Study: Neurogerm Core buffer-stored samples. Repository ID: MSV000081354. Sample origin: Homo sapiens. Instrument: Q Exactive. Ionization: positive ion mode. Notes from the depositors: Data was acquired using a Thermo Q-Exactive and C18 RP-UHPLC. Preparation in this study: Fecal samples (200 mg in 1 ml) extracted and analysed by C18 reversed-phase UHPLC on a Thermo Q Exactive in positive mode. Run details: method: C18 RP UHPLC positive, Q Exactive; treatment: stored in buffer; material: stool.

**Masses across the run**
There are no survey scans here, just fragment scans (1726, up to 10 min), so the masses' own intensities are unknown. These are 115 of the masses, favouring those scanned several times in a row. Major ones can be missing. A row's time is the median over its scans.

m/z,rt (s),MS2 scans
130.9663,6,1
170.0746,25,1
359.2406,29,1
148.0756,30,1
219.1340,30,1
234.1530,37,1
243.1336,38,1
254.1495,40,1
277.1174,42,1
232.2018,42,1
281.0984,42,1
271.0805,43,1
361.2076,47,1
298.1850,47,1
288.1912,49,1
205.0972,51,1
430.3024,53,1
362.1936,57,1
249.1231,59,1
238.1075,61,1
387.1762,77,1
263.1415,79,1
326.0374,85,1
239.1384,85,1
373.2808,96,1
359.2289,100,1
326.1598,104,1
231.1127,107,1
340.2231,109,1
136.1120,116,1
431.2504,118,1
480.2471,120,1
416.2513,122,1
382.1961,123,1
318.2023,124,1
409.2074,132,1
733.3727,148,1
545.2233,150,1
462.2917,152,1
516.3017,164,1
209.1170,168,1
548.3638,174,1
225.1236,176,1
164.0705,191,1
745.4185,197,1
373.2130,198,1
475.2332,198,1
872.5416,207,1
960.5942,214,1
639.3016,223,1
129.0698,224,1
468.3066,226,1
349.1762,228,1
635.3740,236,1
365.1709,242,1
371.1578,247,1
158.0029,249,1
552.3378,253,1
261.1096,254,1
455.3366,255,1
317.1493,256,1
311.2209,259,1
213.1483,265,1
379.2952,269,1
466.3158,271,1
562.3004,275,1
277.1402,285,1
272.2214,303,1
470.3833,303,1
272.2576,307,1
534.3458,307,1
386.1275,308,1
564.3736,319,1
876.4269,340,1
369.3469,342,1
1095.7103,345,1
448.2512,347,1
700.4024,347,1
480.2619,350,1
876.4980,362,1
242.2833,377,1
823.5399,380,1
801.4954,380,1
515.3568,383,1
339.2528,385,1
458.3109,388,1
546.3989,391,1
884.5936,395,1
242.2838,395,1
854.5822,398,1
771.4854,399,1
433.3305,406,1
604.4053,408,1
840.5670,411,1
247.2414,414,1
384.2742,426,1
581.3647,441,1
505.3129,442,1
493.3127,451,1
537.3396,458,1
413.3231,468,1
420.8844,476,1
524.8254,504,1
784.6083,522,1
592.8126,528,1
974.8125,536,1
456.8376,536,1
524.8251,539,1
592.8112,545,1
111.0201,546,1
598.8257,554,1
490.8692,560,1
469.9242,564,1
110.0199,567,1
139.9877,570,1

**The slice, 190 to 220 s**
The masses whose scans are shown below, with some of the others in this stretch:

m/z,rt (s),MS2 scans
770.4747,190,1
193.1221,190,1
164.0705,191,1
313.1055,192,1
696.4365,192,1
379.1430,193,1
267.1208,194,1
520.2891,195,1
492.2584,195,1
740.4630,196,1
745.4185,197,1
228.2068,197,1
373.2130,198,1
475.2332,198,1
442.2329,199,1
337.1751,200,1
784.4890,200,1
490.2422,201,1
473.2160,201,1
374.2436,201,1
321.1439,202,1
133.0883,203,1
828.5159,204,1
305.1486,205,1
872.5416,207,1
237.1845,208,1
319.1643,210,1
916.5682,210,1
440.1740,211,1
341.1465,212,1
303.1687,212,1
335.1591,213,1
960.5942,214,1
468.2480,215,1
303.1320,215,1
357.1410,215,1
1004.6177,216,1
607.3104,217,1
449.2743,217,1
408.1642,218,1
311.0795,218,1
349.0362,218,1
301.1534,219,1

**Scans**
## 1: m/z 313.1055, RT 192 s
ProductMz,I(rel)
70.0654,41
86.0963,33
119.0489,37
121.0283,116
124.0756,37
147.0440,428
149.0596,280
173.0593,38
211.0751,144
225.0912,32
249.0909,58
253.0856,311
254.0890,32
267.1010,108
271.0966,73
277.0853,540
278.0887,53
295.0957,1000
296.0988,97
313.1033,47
Precursor loses H2O to 295.0957, 2 H2O to 277.0853, CH2O2 to 267.1010, C2H4O2 to 253.0856. Peaks explained: 295.0957 C18H15O4+, 277.0853 C18H13O3+, 147.0440 C9H7O2+. Ion C18H17O5+, likely [M+H]+ of C18H16O5; structure open. Estimated probability 0.86.

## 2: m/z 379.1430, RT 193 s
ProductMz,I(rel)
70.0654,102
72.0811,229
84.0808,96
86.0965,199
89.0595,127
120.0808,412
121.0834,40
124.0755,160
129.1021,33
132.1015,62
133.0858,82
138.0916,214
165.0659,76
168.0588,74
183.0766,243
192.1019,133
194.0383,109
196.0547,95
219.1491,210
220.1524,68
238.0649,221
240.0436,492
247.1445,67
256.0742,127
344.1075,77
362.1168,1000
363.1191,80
Precursor ion composition C17H23N4O4S+; no structure assigned.

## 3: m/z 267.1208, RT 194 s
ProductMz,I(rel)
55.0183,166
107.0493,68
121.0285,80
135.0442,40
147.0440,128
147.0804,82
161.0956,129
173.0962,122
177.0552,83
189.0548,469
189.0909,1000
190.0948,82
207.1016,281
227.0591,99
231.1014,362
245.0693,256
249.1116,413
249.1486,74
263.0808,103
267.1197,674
Precursor loses H2O to 249.1116. Small ions: 55.0183 C3H3O+.

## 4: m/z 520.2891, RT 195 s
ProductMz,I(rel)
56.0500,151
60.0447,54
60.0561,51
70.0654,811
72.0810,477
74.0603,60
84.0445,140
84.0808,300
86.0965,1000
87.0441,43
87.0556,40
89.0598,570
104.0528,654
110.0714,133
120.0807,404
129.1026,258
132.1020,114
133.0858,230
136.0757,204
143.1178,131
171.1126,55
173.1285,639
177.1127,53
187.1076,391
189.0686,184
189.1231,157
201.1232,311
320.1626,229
Small ions: 173.1285 C8H17N2O2+, 89.0598 C4H9O2+, 86.0965 C5H12N+, 72.0810 C4H10N+, 70.0654 C4H8N+. Commonly read as 89.0598 (polyethylene glycol unit), 86.0965 (leucine or isoleucine immonium), 70.0654 (proline immonium), though other structures fit.

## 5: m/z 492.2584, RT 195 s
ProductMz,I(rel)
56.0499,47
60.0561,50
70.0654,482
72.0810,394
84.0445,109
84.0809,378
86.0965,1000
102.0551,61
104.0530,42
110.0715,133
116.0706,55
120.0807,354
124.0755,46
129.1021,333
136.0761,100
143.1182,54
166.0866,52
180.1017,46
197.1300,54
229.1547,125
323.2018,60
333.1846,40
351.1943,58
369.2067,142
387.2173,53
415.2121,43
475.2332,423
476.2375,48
Precursor loses NH3 to 475.2332. The ion is C26H38NO8+. A better scan would help confirm this. Estimated probability 0.96.

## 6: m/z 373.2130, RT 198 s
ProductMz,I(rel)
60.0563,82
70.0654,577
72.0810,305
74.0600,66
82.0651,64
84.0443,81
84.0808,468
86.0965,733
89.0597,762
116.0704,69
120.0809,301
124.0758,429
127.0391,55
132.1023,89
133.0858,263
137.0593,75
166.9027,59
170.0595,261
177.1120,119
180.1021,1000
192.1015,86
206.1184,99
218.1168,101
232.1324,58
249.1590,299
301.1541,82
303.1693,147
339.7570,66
Small ions: 124.0758 C7H10NO+, 89.0597 C4H9O2+, 86.0965 C5H12N+, 84.0808 C5H10N+, 70.0654 C4H8N+. Commonly read as 89.0597 (polyethylene glycol unit), 86.0965 (leucine or isoleucine immonium), 84.0808 (lysine or pipecolate immonium), though other structures fit.

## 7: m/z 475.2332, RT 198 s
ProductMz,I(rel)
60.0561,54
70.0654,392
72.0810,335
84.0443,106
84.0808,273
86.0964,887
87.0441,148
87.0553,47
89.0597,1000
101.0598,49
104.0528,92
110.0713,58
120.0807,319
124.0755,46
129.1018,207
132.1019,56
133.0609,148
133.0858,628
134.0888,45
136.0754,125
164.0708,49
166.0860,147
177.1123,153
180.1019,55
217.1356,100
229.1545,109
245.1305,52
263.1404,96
Small ions: 133.0858 C6H13O3+, 89.0597 C4H9O2+, 86.0964 C5H12N+, 72.0810 C4H10N+, 70.0654 C4H8N+. Commonly read as 133.0858 (polyethylene glycol unit), 89.0597 (polyethylene glycol unit), 86.0964 (leucine or isoleucine immonium), though other structures fit.

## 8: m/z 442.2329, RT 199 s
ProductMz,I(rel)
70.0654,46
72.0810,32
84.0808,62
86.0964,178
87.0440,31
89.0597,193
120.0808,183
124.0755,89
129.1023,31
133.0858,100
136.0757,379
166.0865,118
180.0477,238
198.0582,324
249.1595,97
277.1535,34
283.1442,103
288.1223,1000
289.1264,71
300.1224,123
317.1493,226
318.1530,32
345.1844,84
Assigned ions: 317.1493 C17H21N2O4+, 288.1223 C16H18NO4+, 136.0757 C8H10NO+, 120.0808 C8H10N+. Tentatively Tyr-Phe-Leu, CC(C)CC(NC(=O)C(Cc1ccccc1)NC(=O)C(N)Cc1ccc(O)cc1)C(=O)O or a related isomer (C24H31N3O5, [M+H]+). Estimated probability 0.51.
Ranked candidates for C24H31N3O5 [M+H]+: Tyr-Phe-Leu, CC(C)CC(NC(=O)C(Cc1ccccc1)NC(=O)C(N)Cc1ccc(O)cc1)C(=O)O 0.09; Tyr-Leu-Phe, CC(C)CC(NC(=O)C(N)Cc1ccc(O)cc1)C(=O)NC(Cc1ccccc1)C(=O)O 0.08; Phe-Tyr-Leu, CC(C)CC(NC(=O)C(Cc1ccc(O)cc1)NC(=O)C(N)Cc1ccccc1)C(=O)O 0.06; Leu-Tyr-Phe, CC(C)CC(N)C(=O)NC(Cc1ccc(O)cc1)C(=O)NC(Cc1ccccc1)C(=O)O 0.05; something else 0.72

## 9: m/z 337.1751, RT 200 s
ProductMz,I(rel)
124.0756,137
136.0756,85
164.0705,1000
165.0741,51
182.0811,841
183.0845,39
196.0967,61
Ion formula probably C17H25N2O5+. A better scan would help confirm this. Estimated probability 0.75.

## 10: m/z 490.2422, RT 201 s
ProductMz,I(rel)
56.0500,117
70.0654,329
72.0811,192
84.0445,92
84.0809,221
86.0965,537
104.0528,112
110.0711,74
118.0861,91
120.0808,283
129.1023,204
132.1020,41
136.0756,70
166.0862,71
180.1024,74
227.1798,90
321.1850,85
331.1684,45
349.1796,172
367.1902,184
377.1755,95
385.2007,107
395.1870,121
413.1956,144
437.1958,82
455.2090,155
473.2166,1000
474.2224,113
Precursor loses NH3 to 473.2166. Fragment formulas: 473.2166 C26H33O8+, 367.1902 C23H27O4+, 349.1796 C23H25O3+. Ion formula probably C26H36NO8+. Estimated probability 0.69.

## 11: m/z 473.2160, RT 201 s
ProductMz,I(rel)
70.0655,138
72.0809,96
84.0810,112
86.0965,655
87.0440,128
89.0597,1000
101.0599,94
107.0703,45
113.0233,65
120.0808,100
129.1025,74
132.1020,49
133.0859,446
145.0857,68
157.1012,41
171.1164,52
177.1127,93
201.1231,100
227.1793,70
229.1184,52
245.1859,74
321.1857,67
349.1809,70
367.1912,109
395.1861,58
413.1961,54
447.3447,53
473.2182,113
Small ions: 133.0859 C6H13O3+, 89.0597 C4H9O2+, 87.0440 C4H7O2+, 86.0965 C5H12N+, 70.0655 C4H8N+. Commonly read as 133.0859 (polyethylene glycol unit), 89.0597 (polyethylene glycol unit), 86.0965 (leucine or isoleucine immonium), though other structures fit.

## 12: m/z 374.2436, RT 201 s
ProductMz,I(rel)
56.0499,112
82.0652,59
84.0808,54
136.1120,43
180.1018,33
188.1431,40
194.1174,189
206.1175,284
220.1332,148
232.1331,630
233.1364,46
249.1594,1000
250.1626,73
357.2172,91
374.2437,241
Ion C21H32N3O3+, likely [M+H]+ of C21H31N3O3; structure open. Estimated probability 0.86.

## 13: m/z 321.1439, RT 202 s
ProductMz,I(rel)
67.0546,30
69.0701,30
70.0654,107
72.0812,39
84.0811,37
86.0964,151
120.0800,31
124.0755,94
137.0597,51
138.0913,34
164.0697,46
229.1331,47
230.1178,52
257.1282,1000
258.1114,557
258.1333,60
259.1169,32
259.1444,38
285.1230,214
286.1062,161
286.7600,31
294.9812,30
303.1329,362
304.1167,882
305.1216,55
Peaks explained: 303.1329 C16H19N2O4+, 257.1282 C15H17N2O2+. The ion is C16H21N2O5+. Estimated probability 1.00.

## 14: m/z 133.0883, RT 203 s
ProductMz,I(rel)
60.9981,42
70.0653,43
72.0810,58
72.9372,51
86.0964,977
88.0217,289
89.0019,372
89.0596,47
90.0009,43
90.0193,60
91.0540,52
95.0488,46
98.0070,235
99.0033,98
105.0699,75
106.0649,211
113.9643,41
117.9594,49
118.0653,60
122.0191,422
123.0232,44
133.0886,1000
Small ions: 118.0653 C8H8N+, 106.0649 C7H8N+, 105.0699 C8H9+, 91.0540 C7H7+, 72.0810 C4H10N+.

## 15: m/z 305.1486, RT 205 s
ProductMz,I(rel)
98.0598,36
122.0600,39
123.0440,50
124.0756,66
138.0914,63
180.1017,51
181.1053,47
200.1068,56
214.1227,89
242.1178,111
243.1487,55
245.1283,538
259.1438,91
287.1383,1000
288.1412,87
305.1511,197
Fragment formulas: 287.1383 C16H19N2O3+, 259.1438 C15H19N2O2+, 245.1283 C14H17N2O2+, 242.1178 C15H16NO2+, 214.1227 C14H16NO+, 124.0756 C7H10NO+. Ion C16H21N2O4+, likely [M+H]+ of C16H20N2O4; structure open. Estimated probability 0.97. Likely class: Pyrrolines.
Ranked candidates for C16H20N2O4 [M+H]+: CCC1=C(C=C2NC(=O)C(CCC(=O)O)=C2C)NC(=O)C1C 0.15; CCC1C(=O)NC(C=C2NC(=O)C(CCC(=O)O)=C2C)=C1C 0.14; something else 0.71

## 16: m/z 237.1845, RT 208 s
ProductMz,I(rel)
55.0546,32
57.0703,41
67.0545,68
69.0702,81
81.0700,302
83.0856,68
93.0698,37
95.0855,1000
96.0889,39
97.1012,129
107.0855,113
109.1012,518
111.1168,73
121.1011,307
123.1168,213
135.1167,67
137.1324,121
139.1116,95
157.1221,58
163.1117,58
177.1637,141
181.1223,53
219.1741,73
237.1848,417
Ion C15H25O2+, likely [M+H]+ of C15H24O2; structure open. Estimated probability 0.87.

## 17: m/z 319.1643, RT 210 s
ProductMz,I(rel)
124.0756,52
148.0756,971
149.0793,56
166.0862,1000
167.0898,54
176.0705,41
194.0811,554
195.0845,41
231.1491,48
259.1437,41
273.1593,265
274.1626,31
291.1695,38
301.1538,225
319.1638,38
Ion C17H23N2O4+, likely [M+H]+ of C17H22N2O4; structure open. Estimated probability 0.96.

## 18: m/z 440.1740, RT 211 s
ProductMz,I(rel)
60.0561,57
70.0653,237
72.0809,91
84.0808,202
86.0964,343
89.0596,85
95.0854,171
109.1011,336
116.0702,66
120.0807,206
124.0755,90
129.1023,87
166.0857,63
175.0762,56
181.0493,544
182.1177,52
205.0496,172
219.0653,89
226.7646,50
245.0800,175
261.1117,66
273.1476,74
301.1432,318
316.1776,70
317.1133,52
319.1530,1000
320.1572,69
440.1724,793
Small ions: 120.0807 C8H10N+, 109.1011 C8H13+, 86.0964 C5H12N+, 84.0808 C5H10N+, 70.0653 C4H8N+. Commonly read as 120.0807 (phenylalanine immonium), 86.0964 (leucine or isoleucine immonium), 84.0808 (lysine or pipecolate immonium), though other structures fit. Ranked ion formulas (unconfirmed): C21H30NO7S+ 0.22.

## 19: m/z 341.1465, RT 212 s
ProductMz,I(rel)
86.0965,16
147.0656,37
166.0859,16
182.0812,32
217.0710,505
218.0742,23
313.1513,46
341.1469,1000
Comes out with scan 17, and the two masses fit one molecule, C17H22N2O4, as [M+H]+ there and [M+Na]+ here. The ion is then C17H22N2NaO4+.

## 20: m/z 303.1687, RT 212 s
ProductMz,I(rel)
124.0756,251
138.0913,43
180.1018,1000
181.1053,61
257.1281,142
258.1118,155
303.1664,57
Precursor loses C2H7N to 258.1118, C2H6O to 257.1281. Ion formula probably C17H23N2O3+. Estimated probability 0.53.

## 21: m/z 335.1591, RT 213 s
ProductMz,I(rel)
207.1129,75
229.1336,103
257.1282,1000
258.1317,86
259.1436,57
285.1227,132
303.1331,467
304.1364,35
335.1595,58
Assigned ions: 303.1331 C16H19N2O4+, 285.1227 C16H17N2O3+, 259.1436 C15H19N2O2+, 257.1282 C15H17N2O2+, 229.1336 C14H17N2O+, 207.1129 C11H15N2O2+. Ion C17H23N2O5+, likely [M+H]+ of C17H22N2O5; structure open. Estimated probability 0.97.

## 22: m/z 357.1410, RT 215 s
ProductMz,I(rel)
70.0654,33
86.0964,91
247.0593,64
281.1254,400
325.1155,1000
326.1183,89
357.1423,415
Elutes with scan 21, and the two masses fit one molecule, C17H22N2O5, as [M+H]+ there and [M+Na]+ here. The ion is then C17H22N2NaO5+.

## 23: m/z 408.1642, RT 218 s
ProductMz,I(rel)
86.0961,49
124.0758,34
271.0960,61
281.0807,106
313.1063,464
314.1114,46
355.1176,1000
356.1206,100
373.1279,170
Precursor loses H2O + NH3 to 373.1279. Tentatively COc1cc(CCC(=O)O)cc(-c2cc(CCC(=O)O)cc(OC)c2O)c1O (C20H22O8, [M+NH4]+). Estimated probability 0.63. Likely class: Phenylpropanoic acids.
Ranked candidates for C20H22O8 [M+NH4]+: COc1cc(CCC(=O)O)cc(-c2cc(CCC(=O)O)cc(OC)c2O)c1O 0.63; something else 0.37

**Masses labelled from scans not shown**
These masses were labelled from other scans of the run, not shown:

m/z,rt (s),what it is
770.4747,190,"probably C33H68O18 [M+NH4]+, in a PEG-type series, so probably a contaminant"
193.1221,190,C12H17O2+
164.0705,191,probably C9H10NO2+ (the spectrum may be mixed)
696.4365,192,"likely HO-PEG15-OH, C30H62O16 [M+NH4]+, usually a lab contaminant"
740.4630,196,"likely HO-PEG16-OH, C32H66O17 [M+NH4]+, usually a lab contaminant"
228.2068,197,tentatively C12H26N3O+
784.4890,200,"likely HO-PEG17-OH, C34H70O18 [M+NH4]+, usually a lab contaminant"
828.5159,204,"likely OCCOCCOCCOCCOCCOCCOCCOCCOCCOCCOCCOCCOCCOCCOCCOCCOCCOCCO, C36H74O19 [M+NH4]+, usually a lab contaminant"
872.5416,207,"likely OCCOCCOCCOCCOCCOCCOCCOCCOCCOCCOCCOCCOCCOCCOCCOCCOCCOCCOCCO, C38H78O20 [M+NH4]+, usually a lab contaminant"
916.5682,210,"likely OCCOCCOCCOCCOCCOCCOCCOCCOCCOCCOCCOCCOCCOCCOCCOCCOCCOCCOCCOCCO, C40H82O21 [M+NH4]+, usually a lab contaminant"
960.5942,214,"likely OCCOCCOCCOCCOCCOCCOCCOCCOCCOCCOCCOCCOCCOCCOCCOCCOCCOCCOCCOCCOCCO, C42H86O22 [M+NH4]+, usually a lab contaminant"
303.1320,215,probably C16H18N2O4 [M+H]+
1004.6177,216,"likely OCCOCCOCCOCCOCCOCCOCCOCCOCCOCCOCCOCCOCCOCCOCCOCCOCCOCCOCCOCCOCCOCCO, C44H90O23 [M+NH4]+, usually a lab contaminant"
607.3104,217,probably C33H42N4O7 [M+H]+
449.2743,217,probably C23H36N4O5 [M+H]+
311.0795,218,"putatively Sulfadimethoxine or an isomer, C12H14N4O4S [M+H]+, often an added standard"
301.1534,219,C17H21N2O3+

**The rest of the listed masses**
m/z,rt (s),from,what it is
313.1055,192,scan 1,probably C18H16O5 [M+H]+
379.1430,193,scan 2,C17H23N4O4S+
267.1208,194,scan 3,unlabelled
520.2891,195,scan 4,unlabelled
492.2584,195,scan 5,probably C26H38NO8+
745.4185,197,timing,"probably [M+Na]+ of the molecule that gives 740.4630 (likely HO-PEG16-OH), usually a lab contaminant"
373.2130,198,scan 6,unlabelled
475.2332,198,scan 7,unlabelled
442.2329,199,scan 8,"tentatively Tyr-Phe-Leu or an isomer, C24H31N3O5 [M+H]+"
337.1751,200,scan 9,tentatively C17H25N2O5+
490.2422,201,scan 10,tentatively C26H36NO8+
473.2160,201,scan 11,unlabelled
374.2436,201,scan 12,probably C21H31N3O3 [M+H]+
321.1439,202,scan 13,C16H21N2O5+
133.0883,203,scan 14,unlabelled
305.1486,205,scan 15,probably C16H20N2O4 [M+H]+
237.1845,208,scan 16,probably C15H24O2 [M+H]+
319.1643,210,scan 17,probably C17H22N2O4 [M+H]+
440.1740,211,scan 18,unlabelled
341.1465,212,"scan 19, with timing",probably [M+Na]+ of the molecule that gives 319.1643 (C17H22N2O4)
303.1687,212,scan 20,tentatively C17H23N2O3+
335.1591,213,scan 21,probably C17H22N2O5 [M+H]+
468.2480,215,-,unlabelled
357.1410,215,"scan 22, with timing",probably [M+Na]+ of the molecule that gives 335.1591 (C17H22N2O5)
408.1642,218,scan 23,"tentatively COc1cc(CCC(=O)O)cc(-c2cc(CCC(=O)O)cc(OC)c2O)c1O, C20H22O8 [M+NH4]+"
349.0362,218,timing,"probably [M+K]+ of the molecule that gives 311.0795 (putatively Sulfadimethoxine or an isomer), often an added standard"

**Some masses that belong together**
- At 196 s, 2 masses probably come from one molecule, likely HO-PEG16-OH (C32H66O17), usually a lab contaminant: 740.4630 [M+NH4]+ and 745.4185 [M+Na]+.
- At 210 s, 2 masses probably come from one molecule, C17H22N2O4: 319.1643 [M+H]+ and 341.1465 [M+Na]+.
- At 213 s, 2 masses probably come from one molecule, C17H22N2O5: 335.1591 [M+H]+ and 357.1410 [M+Na]+.
- At 218 s, 2 masses probably come from one molecule, putatively Sulfadimethoxine or an isomer (C12H14N4O4S), often an added standard: 311.0795 [M+H]+ and 349.0362 [M+K]+.